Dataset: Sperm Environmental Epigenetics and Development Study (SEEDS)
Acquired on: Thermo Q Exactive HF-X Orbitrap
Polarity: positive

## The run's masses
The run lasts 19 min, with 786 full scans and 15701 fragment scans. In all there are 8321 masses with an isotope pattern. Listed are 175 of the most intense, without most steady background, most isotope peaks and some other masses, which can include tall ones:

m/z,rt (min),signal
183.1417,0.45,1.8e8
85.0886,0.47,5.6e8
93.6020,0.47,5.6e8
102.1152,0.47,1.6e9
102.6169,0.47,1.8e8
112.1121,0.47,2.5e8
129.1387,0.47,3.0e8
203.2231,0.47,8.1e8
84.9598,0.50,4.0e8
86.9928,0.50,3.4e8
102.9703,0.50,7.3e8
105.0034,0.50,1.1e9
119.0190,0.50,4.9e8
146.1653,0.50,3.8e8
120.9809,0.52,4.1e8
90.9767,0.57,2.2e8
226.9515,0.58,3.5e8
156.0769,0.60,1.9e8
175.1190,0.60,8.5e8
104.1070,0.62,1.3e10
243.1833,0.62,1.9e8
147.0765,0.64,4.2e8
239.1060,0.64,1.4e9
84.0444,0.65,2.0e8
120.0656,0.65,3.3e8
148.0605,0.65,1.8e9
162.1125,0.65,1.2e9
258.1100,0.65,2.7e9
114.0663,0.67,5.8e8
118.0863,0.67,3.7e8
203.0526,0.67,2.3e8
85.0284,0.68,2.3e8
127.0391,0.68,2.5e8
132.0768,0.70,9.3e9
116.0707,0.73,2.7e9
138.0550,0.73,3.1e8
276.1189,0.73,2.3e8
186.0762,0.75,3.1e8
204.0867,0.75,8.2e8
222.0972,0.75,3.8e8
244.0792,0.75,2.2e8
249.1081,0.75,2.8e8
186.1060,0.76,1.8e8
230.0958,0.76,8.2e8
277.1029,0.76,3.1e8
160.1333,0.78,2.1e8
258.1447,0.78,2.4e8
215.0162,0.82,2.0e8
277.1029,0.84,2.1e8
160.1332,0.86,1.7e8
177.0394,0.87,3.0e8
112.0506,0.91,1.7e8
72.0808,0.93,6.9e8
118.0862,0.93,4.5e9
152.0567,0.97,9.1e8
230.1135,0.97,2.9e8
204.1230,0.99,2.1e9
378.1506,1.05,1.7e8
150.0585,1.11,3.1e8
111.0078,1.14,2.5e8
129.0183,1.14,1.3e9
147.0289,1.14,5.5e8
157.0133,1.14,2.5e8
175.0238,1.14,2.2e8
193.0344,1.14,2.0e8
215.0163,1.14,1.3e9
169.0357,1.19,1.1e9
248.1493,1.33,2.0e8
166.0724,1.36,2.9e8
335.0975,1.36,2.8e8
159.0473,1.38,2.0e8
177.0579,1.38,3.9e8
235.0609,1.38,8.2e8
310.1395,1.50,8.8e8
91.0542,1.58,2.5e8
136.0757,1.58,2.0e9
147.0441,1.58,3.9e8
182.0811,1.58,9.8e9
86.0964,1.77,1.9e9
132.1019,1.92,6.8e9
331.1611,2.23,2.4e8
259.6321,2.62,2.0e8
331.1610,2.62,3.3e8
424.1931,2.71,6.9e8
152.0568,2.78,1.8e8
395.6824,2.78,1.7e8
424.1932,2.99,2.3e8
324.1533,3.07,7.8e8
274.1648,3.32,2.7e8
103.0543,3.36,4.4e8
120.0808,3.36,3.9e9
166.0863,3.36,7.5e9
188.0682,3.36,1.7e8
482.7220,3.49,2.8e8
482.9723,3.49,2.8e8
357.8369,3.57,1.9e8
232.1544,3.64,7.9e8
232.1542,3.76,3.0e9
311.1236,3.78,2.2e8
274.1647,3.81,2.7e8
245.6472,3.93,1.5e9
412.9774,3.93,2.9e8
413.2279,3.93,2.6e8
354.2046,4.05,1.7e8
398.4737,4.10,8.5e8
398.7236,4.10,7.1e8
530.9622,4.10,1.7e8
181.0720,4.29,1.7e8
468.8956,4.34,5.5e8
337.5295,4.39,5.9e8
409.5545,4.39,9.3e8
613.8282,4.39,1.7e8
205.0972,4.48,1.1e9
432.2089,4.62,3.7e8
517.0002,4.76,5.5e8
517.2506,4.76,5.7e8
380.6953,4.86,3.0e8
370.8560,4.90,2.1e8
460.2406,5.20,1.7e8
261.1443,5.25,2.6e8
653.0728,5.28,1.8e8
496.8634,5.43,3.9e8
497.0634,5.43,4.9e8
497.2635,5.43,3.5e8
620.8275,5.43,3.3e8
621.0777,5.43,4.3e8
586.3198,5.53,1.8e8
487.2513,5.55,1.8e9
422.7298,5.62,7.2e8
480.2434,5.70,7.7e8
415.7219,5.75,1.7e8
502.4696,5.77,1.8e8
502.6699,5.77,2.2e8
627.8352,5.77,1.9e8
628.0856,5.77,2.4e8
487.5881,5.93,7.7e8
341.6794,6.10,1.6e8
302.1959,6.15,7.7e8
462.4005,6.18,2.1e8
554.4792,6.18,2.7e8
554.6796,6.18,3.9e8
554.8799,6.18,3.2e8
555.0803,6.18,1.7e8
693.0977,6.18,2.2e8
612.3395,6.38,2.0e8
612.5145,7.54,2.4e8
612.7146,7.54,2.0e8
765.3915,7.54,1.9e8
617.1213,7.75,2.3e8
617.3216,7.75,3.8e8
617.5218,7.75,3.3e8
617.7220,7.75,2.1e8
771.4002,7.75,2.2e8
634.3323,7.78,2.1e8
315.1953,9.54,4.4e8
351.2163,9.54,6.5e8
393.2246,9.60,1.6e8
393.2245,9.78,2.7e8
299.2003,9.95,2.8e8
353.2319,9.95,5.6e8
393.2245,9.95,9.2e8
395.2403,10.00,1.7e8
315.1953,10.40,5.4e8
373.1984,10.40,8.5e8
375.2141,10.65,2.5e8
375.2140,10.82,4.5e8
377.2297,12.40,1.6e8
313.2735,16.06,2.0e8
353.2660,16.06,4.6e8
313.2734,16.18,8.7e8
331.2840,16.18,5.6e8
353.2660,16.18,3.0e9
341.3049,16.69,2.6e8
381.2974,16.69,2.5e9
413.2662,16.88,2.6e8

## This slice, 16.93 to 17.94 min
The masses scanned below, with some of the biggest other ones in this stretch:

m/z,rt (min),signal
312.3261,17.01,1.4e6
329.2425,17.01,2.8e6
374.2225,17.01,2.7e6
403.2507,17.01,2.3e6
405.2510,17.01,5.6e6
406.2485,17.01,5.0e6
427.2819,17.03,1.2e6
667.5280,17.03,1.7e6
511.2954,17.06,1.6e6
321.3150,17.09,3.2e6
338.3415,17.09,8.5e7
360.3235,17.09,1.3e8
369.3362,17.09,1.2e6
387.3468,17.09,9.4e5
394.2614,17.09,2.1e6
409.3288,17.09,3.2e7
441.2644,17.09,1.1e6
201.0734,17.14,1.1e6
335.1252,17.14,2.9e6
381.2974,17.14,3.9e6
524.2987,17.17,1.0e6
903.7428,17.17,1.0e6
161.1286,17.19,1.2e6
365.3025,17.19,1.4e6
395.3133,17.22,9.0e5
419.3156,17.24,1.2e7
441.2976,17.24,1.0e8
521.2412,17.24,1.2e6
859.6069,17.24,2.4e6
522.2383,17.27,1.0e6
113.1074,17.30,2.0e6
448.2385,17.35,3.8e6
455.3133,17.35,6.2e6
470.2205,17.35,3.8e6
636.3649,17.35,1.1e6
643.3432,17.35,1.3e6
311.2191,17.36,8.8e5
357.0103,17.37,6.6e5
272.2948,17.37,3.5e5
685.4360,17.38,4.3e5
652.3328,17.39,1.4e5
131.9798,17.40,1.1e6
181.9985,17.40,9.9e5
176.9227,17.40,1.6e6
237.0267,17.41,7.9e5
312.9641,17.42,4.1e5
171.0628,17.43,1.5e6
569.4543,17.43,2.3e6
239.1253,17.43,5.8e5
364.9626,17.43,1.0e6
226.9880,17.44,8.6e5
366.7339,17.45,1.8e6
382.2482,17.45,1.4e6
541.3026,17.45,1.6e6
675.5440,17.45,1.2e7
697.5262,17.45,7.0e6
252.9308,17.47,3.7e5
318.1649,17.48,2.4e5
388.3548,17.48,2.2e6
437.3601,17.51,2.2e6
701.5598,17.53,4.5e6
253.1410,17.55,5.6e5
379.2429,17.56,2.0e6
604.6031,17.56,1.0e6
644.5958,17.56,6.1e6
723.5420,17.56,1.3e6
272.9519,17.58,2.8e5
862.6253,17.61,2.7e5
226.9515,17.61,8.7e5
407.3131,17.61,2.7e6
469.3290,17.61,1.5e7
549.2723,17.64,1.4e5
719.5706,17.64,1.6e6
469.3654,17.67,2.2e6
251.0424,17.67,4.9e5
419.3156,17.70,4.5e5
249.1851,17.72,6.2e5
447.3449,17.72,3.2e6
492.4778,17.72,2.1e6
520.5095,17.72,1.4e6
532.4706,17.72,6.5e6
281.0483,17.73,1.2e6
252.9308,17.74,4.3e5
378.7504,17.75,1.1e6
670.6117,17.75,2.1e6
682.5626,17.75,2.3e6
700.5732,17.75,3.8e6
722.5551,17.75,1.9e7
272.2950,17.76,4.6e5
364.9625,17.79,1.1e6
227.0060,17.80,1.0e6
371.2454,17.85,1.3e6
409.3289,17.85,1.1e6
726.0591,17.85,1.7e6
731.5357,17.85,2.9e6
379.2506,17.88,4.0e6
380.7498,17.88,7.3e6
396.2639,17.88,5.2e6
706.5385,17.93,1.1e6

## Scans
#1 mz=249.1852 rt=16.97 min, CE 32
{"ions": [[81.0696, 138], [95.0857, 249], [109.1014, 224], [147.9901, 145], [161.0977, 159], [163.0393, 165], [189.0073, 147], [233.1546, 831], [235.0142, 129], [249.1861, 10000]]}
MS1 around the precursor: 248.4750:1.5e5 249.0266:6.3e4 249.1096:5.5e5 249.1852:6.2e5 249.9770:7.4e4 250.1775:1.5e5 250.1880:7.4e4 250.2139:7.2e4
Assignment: Composition C16H25O2+; not identified further. A better scan would help confirm this. Estimated probability 0.97. The spectrum may be mixed.
Ranked candidates for C16H24O2 [M+H]+:
0.05 methyl 5-(2-adamantylidene)pentanoate, COC(=O)CCCC=C1C2CC3CC(C2)CC1C3
0.95 something else
Peak assignments:
81.0696 C6H9+ loss of C10H16O2
95.0857 C7H11+ loss of C9H14O2
109.1014 C8H13+ loss of C8H12O2
233.1546 C15H21O2+ loss of CH4
249.1861 C16H25O2+ precursor

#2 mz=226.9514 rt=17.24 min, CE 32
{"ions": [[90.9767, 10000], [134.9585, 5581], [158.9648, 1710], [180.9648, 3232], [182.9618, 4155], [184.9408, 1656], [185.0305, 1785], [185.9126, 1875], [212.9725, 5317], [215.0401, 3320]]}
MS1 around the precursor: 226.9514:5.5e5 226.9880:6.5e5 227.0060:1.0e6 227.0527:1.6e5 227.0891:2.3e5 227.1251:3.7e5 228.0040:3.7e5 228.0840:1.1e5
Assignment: Reads as salt cluster ion. Estimated probability 0.80. The spectrum may be mixed.

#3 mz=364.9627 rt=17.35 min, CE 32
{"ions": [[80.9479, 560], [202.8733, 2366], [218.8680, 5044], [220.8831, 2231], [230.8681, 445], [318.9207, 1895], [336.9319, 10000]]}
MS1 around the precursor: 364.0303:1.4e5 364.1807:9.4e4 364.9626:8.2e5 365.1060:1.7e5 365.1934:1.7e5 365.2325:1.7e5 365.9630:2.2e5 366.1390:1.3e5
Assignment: Reads as inorganic or metal-containing ion. Estimated probability 0.80.

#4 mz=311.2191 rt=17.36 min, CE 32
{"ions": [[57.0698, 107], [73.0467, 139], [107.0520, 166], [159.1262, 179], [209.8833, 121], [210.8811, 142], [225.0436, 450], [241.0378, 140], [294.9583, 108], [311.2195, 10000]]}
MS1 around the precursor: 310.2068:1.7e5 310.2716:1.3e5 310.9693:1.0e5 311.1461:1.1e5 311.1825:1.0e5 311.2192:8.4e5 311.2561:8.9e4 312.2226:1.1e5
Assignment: Reads as magnesium adduct ion (MgC18H32ONa+). Estimated probability 0.97.

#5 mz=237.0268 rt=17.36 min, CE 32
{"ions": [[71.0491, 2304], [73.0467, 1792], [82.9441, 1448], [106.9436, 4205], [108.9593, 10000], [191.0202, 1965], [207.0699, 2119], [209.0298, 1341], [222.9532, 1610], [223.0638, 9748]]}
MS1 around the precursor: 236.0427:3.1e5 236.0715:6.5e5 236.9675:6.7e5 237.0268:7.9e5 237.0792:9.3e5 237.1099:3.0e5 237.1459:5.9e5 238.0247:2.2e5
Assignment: Low-mass fragments fit 71.0491 C4H7O+. The spectrum may be mixed.

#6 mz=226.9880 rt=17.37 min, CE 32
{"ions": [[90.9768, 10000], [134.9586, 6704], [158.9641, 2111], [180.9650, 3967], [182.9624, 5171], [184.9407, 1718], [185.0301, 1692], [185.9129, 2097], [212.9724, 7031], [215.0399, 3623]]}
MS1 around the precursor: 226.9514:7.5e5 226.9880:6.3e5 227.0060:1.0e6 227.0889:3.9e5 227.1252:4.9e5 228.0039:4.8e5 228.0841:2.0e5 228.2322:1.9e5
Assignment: Reads as inorganic or metal-containing ion. Estimated probability 0.80. The spectrum may be mixed.

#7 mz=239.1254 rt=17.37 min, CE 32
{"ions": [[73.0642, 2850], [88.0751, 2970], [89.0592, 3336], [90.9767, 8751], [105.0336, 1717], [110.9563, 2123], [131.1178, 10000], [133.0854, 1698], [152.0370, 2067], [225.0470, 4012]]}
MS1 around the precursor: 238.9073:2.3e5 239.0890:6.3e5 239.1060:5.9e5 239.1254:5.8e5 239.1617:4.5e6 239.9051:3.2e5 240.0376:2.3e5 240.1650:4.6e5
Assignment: Tentative composition C11H20NaO4+. This spectrum alone may not be enough to confirm it. The spectrum may be mixed.

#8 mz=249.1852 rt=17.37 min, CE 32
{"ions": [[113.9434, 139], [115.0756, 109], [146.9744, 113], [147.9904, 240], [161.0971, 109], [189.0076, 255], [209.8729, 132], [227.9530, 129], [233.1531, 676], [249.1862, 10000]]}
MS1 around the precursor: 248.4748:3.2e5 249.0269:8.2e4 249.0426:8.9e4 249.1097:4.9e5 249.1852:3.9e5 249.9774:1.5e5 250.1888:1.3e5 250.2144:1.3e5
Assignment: Composition C16H25O2+; not identified further. A better scan would help confirm this. The spectrum may be mixed.

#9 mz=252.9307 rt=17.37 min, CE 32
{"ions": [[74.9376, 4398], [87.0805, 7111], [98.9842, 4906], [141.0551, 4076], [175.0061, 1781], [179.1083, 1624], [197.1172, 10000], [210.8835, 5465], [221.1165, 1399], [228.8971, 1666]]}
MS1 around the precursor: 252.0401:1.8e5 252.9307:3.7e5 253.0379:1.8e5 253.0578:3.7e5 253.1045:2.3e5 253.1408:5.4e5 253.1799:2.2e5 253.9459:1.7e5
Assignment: Losses from the precursor: C3H6 to 210.8835. The spectrum may be mixed.

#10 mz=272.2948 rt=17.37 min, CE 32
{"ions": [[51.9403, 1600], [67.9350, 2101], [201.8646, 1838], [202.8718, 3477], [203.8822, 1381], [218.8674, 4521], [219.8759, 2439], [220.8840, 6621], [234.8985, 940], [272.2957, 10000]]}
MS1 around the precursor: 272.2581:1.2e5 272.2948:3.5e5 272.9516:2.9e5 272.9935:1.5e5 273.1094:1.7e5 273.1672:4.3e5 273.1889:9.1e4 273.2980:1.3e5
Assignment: Reads as inorganic or metal-containing ion. Estimated probability 0.80. The spectrum may be mixed.

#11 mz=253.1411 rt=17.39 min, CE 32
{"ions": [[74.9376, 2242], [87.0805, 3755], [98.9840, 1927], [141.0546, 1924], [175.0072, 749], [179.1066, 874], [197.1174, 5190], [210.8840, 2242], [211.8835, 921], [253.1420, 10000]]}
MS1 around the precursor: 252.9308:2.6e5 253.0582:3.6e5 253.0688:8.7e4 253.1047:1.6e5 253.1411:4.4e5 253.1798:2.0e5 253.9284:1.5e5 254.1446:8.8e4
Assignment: Tentative composition C12H22NaO4+. This spectrum alone may not be enough to confirm it. Estimated probability 0.72. The spectrum may be mixed.
Peak assignments:
87.0805 C5H11O+ loss of C7H11NaO3
141.0546 C7H9O3+
179.1066 C11H15O2+
197.1174 C11H17O3+
253.1420 C12H22NaO4+ precursor

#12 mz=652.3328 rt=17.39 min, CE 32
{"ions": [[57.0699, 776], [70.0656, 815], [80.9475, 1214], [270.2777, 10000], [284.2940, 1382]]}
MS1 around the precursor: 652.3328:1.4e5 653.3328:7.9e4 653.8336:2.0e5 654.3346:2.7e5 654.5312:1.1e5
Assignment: Low-mass fragments fit 70.0656 C4H8N+, 57.0699 C4H9+.

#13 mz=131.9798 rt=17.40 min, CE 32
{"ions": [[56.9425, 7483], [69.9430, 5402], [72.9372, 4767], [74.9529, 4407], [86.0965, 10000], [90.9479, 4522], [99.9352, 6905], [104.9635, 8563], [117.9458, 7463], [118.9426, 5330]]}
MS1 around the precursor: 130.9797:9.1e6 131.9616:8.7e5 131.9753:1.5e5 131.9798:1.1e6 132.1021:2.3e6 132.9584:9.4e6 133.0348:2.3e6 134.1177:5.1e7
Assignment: Reads as inorganic or metal-containing ion. Estimated probability 0.80. The spectrum may be mixed.

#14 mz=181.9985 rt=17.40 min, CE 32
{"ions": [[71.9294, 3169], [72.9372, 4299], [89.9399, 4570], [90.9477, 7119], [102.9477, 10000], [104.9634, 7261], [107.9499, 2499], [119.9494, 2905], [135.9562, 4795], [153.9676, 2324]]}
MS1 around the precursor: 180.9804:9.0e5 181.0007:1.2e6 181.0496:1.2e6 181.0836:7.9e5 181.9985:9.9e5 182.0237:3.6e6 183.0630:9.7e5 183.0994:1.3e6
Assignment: Reads as inorganic or metal-containing ion. Estimated probability 0.80. The spectrum may be mixed.

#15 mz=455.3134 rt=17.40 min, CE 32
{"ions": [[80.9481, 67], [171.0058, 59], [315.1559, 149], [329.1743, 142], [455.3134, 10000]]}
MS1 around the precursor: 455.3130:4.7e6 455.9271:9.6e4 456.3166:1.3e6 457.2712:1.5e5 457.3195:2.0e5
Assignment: Tentative composition C27H44NaO4+. A better scan would help confirm this.

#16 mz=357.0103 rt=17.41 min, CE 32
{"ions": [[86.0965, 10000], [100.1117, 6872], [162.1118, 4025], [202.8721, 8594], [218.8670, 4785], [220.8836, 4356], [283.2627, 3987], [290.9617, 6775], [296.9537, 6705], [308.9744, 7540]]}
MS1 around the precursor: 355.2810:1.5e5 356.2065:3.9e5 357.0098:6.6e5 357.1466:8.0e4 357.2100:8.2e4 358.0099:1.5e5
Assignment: Reads as inorganic or metal-containing ion. Estimated probability 0.80.

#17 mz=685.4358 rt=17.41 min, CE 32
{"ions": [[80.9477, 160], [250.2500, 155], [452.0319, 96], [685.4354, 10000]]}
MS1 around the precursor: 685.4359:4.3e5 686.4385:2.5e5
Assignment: Composition C42H63NaO4P+; not identified further. This ion alone may not settle the call.

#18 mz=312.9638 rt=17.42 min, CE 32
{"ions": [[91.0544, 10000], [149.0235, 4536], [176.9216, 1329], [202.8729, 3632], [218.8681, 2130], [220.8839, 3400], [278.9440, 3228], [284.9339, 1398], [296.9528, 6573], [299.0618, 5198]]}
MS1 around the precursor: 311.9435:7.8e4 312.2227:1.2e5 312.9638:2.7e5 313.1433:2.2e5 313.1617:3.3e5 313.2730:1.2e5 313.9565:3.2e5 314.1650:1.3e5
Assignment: Low-mass fragments fit 91.0544 C7H7+. Often a marker: 91.0544 (benzyl or tropylium); isomers are possible. The spectrum may be mixed.

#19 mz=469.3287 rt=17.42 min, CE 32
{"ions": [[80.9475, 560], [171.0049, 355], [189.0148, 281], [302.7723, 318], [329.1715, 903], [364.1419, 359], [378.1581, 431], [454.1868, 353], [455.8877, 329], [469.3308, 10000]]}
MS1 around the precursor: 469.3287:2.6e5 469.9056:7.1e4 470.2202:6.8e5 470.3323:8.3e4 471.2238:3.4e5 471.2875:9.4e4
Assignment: Tentative composition C28H46NaO4+.

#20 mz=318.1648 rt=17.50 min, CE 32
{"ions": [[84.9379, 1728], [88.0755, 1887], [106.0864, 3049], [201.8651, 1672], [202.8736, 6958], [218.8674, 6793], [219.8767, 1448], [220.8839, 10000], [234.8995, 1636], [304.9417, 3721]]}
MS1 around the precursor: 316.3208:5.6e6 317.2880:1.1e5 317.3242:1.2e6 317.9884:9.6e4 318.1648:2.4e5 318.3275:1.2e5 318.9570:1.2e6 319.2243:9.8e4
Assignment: Low-mass fragments fit 106.0864 C4H12NO2+, 88.0755 C4H10NO+.

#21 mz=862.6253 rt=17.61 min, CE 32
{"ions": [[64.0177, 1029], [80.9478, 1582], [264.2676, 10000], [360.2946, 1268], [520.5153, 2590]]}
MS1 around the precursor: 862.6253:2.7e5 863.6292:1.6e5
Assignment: Tentative composition C46H88NO13+.

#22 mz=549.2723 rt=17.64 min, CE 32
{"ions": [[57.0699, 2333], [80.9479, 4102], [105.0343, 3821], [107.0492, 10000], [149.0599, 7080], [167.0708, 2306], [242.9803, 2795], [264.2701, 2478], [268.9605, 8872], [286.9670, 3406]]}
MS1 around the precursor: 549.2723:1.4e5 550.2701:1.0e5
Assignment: Low-mass fragments fit 167.0708 C9H11O3+, 107.0492 C7H7O+, 57.0699 C4H9+.

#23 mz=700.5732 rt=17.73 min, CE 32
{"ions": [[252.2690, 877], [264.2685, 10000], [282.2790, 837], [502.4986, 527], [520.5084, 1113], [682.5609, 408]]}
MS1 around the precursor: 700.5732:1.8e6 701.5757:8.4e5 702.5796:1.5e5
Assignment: hexosylceramide; HexCer 18:1;O2/16:0; C40H77NO8; [M+H]+.
Peak assignments:
252.2690 C17H34N+
264.2685 C18H34N+
282.2790 C18H36NO+
502.4986 C34H64NO+ loss of C6H14O7
520.5084 C34H66NO2+ loss of C6H12O6
682.5609 C40H76NO7+ loss of H2O

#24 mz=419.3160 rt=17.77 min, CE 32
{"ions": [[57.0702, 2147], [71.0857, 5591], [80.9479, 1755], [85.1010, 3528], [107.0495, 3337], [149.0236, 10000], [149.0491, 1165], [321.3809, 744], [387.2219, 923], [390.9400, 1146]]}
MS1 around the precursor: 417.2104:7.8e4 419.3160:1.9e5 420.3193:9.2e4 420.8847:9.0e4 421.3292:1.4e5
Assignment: Tentative formulas, best first: C26H43O4+ 0.88. Top candidate: [M+H]+ of C26H42O4. Assuming C26H43O4+: peaks explained: 149.0236 C8H5O3+, 107.0495 C7H7O+, 85.1010 C6H13+, 71.0857 C5H11+, 57.0702 C4H9+.

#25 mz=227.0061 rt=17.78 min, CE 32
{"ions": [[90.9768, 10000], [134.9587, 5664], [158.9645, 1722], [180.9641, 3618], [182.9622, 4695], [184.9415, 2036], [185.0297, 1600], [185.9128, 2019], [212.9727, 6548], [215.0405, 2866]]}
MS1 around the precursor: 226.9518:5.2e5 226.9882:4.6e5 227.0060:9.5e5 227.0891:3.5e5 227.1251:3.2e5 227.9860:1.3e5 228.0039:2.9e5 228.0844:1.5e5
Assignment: Reads as inorganic or metal-containing ion. Estimated probability 0.80. The spectrum may be mixed.

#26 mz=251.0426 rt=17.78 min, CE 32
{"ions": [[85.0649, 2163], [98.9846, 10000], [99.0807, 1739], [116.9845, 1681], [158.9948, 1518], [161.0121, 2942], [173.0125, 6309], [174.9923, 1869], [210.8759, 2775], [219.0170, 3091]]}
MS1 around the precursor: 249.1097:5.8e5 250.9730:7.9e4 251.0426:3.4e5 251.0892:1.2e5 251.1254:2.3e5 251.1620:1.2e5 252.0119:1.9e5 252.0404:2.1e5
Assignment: Losses from the precursor: CH4O to 219.0170. Low-mass fragments fit 99.0807 C6H11O+, 85.0649 C5H9O+. The spectrum may be mixed.

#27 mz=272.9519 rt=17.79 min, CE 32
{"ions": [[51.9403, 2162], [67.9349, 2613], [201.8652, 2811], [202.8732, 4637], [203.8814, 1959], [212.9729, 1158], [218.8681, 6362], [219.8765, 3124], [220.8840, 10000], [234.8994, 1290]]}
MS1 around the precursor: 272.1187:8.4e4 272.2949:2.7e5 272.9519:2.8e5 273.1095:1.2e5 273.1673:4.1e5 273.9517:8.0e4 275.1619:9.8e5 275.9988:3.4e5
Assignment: Reads as inorganic or metal-containing ion. Estimated probability 0.80. The spectrum may be mixed.

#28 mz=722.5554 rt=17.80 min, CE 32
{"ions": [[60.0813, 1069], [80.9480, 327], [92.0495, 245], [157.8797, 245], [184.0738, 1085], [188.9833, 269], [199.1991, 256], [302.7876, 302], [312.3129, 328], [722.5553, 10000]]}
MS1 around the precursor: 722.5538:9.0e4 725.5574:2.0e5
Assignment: Appears at about the same time as scan 23, and the two masses fit one molecule, C40H77NO8, as [M+H]+ there and [M+Na]+ here. Going by this scan only: Low-mass fragments fit 92.0495 C6H6N+, 60.0813 C3H10N+.

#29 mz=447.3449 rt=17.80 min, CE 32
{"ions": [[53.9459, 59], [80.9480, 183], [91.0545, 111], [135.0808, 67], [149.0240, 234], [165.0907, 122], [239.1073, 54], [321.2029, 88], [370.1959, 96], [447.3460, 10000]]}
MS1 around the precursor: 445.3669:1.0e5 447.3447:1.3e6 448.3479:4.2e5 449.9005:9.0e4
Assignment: Tentative composition C26H48NaO4+.

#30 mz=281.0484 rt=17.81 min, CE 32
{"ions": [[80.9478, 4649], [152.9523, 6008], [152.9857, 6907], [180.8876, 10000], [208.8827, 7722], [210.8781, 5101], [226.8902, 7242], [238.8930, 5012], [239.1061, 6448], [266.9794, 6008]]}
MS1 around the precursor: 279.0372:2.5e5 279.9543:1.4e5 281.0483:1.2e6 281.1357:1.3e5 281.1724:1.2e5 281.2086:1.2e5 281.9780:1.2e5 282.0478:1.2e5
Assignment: Reads as inorganic or metal-containing ion. Estimated probability 0.80.

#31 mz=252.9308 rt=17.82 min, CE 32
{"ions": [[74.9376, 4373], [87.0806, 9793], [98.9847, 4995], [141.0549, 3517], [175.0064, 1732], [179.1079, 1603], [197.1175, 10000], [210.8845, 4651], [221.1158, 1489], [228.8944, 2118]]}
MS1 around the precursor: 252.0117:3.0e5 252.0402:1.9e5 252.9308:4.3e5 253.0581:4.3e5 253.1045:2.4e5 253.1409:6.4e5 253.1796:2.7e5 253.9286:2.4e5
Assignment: Losses from the precursor: C3H6 to 210.8845. The spectrum may be mixed.

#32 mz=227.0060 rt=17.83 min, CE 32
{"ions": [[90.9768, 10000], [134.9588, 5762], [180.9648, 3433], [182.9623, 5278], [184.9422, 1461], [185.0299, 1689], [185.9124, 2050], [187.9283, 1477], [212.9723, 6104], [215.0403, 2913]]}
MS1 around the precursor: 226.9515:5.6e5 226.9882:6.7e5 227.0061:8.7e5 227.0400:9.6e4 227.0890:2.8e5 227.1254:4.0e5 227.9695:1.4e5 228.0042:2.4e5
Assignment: Reads as inorganic or metal-containing ion. Estimated probability 0.80. The spectrum may be mixed.

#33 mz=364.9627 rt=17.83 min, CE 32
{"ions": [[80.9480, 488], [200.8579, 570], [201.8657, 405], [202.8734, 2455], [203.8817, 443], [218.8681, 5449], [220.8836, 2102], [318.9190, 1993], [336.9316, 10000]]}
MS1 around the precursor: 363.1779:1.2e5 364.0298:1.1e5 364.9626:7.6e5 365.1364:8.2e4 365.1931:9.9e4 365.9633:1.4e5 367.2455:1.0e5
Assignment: Reads as inorganic or metal-containing ion. Estimated probability 0.80.

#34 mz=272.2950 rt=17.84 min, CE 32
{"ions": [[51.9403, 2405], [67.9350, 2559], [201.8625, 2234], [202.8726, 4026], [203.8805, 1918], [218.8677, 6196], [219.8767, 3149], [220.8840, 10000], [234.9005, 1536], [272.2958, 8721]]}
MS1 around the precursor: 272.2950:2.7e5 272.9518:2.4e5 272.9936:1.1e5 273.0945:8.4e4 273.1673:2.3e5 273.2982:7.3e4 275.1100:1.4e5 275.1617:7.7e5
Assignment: Reads as inorganic or metal-containing ion. Estimated probability 0.80. The spectrum may be mixed.

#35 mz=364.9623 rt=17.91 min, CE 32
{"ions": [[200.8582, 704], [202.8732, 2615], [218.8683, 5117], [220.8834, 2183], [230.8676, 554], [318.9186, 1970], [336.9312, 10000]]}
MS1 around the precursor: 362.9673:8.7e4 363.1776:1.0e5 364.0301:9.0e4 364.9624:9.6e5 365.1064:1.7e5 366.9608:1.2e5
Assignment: Reads as inorganic or metal-containing ion. Estimated probability 0.80.

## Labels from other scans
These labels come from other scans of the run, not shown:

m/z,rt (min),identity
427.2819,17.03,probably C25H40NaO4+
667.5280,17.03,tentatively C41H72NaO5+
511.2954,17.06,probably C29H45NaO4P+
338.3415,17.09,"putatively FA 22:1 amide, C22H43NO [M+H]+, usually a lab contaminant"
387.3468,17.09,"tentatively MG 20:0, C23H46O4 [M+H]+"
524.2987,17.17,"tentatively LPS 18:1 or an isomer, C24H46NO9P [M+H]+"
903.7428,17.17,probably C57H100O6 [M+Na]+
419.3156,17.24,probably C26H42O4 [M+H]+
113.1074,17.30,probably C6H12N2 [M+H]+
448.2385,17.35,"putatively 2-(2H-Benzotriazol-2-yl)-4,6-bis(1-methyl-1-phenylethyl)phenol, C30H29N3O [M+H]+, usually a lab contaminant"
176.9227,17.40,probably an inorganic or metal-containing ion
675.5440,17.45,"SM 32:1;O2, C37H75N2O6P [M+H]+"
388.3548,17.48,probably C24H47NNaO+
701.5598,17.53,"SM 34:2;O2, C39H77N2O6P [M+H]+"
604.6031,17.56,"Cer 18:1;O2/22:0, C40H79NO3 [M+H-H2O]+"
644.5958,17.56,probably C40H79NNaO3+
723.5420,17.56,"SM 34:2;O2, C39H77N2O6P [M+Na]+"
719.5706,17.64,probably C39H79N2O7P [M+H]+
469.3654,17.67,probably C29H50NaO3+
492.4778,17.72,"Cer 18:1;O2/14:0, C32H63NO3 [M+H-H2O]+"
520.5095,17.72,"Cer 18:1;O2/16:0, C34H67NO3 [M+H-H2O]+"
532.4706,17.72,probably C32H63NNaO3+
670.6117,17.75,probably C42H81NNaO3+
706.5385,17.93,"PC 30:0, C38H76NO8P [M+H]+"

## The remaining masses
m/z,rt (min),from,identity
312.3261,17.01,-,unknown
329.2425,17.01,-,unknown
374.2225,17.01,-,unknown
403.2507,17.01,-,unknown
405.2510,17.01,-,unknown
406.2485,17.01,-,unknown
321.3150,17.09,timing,"probably [M+H-NH3]+ of the molecule that gives 338.3415 (putatively FA 22:1 amide), usually a lab contaminant"
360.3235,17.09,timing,"probably [M+Na]+ of the molecule that gives 338.3415 (putatively FA 22:1 amide), usually a lab contaminant"
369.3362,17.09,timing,probably [M+H-H2O]+ of the molecule that gives 387.3468 (tentatively MG 20:0)
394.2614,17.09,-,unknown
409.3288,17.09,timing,probably [M+Na]+ of the molecule that gives 387.3468 (tentatively MG 20:0)
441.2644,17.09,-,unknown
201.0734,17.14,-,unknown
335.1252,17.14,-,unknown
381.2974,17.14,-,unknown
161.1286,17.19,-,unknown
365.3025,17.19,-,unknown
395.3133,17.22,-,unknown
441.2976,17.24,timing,probably [M+Na]+ of the molecule that gives 419.3156 (C26H42O4)
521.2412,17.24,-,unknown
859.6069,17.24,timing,probably [2M+Na]+ of the molecule that gives 419.3156 (C26H42O4)
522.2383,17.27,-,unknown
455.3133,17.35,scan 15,tentatively C27H44NaO4+
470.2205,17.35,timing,"probably [M+Na]+ of the molecule that gives 448.2385 (C30H29N3O), usually a lab contaminant"
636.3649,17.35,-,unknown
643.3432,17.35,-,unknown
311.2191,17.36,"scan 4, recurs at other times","probably a magnesium adduct ion (perhaps background, or a peak's tail)"
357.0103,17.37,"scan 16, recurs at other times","probably an inorganic or metal-containing ion (perhaps background, or a peak's tail)"
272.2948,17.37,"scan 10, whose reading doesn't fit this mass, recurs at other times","unknown (perhaps background, or a peak's tail)"
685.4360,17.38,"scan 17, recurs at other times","probably C42H63NaO4P+ (perhaps background, or a peak's tail)"
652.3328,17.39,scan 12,unknown
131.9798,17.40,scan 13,probably an inorganic or metal-containing ion
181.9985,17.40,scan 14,probably an inorganic or metal-containing ion
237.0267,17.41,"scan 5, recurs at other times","unknown (perhaps background, or a peak's tail)"
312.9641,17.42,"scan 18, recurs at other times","unknown (perhaps background, or a peak's tail)"
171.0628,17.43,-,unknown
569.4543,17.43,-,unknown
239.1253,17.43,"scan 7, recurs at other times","tentatively C11H20NaO4+ (the spectrum may be mixed) (perhaps background, or a peak's tail)"
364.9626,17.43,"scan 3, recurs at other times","probably an inorganic or metal-containing ion (perhaps background, or a peak's tail)"
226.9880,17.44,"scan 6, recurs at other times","probably an inorganic or metal-containing ion (perhaps background, or a peak's tail)"
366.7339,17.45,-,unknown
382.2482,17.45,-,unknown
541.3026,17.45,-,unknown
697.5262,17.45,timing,probably [M+Na]+ of the molecule that gives 675.5440 (SM 32:1;O2)
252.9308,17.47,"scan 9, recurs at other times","unknown (perhaps background, or a peak's tail)"
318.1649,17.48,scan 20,unknown
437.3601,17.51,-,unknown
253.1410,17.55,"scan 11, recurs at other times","tentatively C12H22NaO4+ (the spectrum may be mixed) (perhaps background, or a peak's tail)"
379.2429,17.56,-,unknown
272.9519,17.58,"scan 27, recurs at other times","probably an inorganic or metal-containing ion (perhaps background, or a peak's tail)"
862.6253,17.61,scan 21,tentatively C46H88NO13+
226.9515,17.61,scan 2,probably a salt cluster ion
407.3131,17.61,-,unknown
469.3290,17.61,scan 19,tentatively C28H46NaO4+
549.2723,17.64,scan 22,unknown
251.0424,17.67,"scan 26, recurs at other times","unknown (perhaps background, or a peak's tail)"
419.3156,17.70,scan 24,unknown
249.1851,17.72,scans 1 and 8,probably C16H25O2+ (the spectrum may be mixed)
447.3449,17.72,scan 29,tentatively C26H48NaO4+
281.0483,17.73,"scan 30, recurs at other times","probably an inorganic or metal-containing ion (perhaps background, or a peak's tail)"
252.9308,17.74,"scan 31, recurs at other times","unknown (perhaps background, or a peak's tail)"
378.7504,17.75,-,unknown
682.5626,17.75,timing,probably [M+H-H2O]+ of the molecule that gives 700.5732 (HexCer 18:1;O2/16:0)
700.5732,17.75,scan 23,"HexCer 18:1;O2/16:0, C40H77NO8 [M+H]+"
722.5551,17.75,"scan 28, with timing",probably [M+Na]+ of the molecule that gives 700.5732 (HexCer 18:1;O2/16:0)
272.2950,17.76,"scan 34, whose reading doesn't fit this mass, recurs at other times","unknown (perhaps background, or a peak's tail)"
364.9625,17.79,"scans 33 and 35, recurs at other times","probably an inorganic or metal-containing ion (perhaps background, or a peak's tail)"
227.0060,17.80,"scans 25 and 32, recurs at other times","probably an inorganic or metal-containing ion (perhaps background, or a peak's tail)"
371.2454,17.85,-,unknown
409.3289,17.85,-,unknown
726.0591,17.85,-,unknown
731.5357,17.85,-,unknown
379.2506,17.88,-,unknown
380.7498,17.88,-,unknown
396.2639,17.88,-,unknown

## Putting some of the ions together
- At 17.09 min, 3 masses probably come from one molecule, putatively FA 22:1 amide (C22H43NO), usually a lab contaminant: 338.3415 [M+H]+, 360.3235 [M+Na]+ and 321.3150 [M+H-NH3]+.
- At 17.09 min, 3 masses probably come from one molecule, tentatively MG 20:0 (C23H46O4): 387.3468 [M+H]+, 409.3288 [M+Na]+ and 369.3362 [M+H-H2O]+.
- At 17.24 min, 3 masses probably come from one molecule, C26H42O4: 419.3156 [M+H]+, 441.2976 [M+Na]+ and 859.6069 [2M+Na]+.
- At 17.35 min, 2 masses probably come from one molecule, putatively 2-(2H-Benzotriazol-2-yl)-4,6-bis(1-methyl-1-phenylethyl)phenol (C30H29N3O), usually a lab contaminant: 448.2385 [M+H]+ and 470.2205 [M+Na]+.
- At 17.45 min, 2 masses probably come from one molecule, SM 32:1;O2 (C37H75N2O6P): 675.5440 [M+H]+ and 697.5262 [M+Na]+.
- At 17.75 min, 3 masses probably come from one molecule, HexCer 18:1;O2/16:0 (C40H77NO8): 700.5732 [M+H]+, 722.5551 [M+Na]+ and 682.5626 [M+H-H2O]+.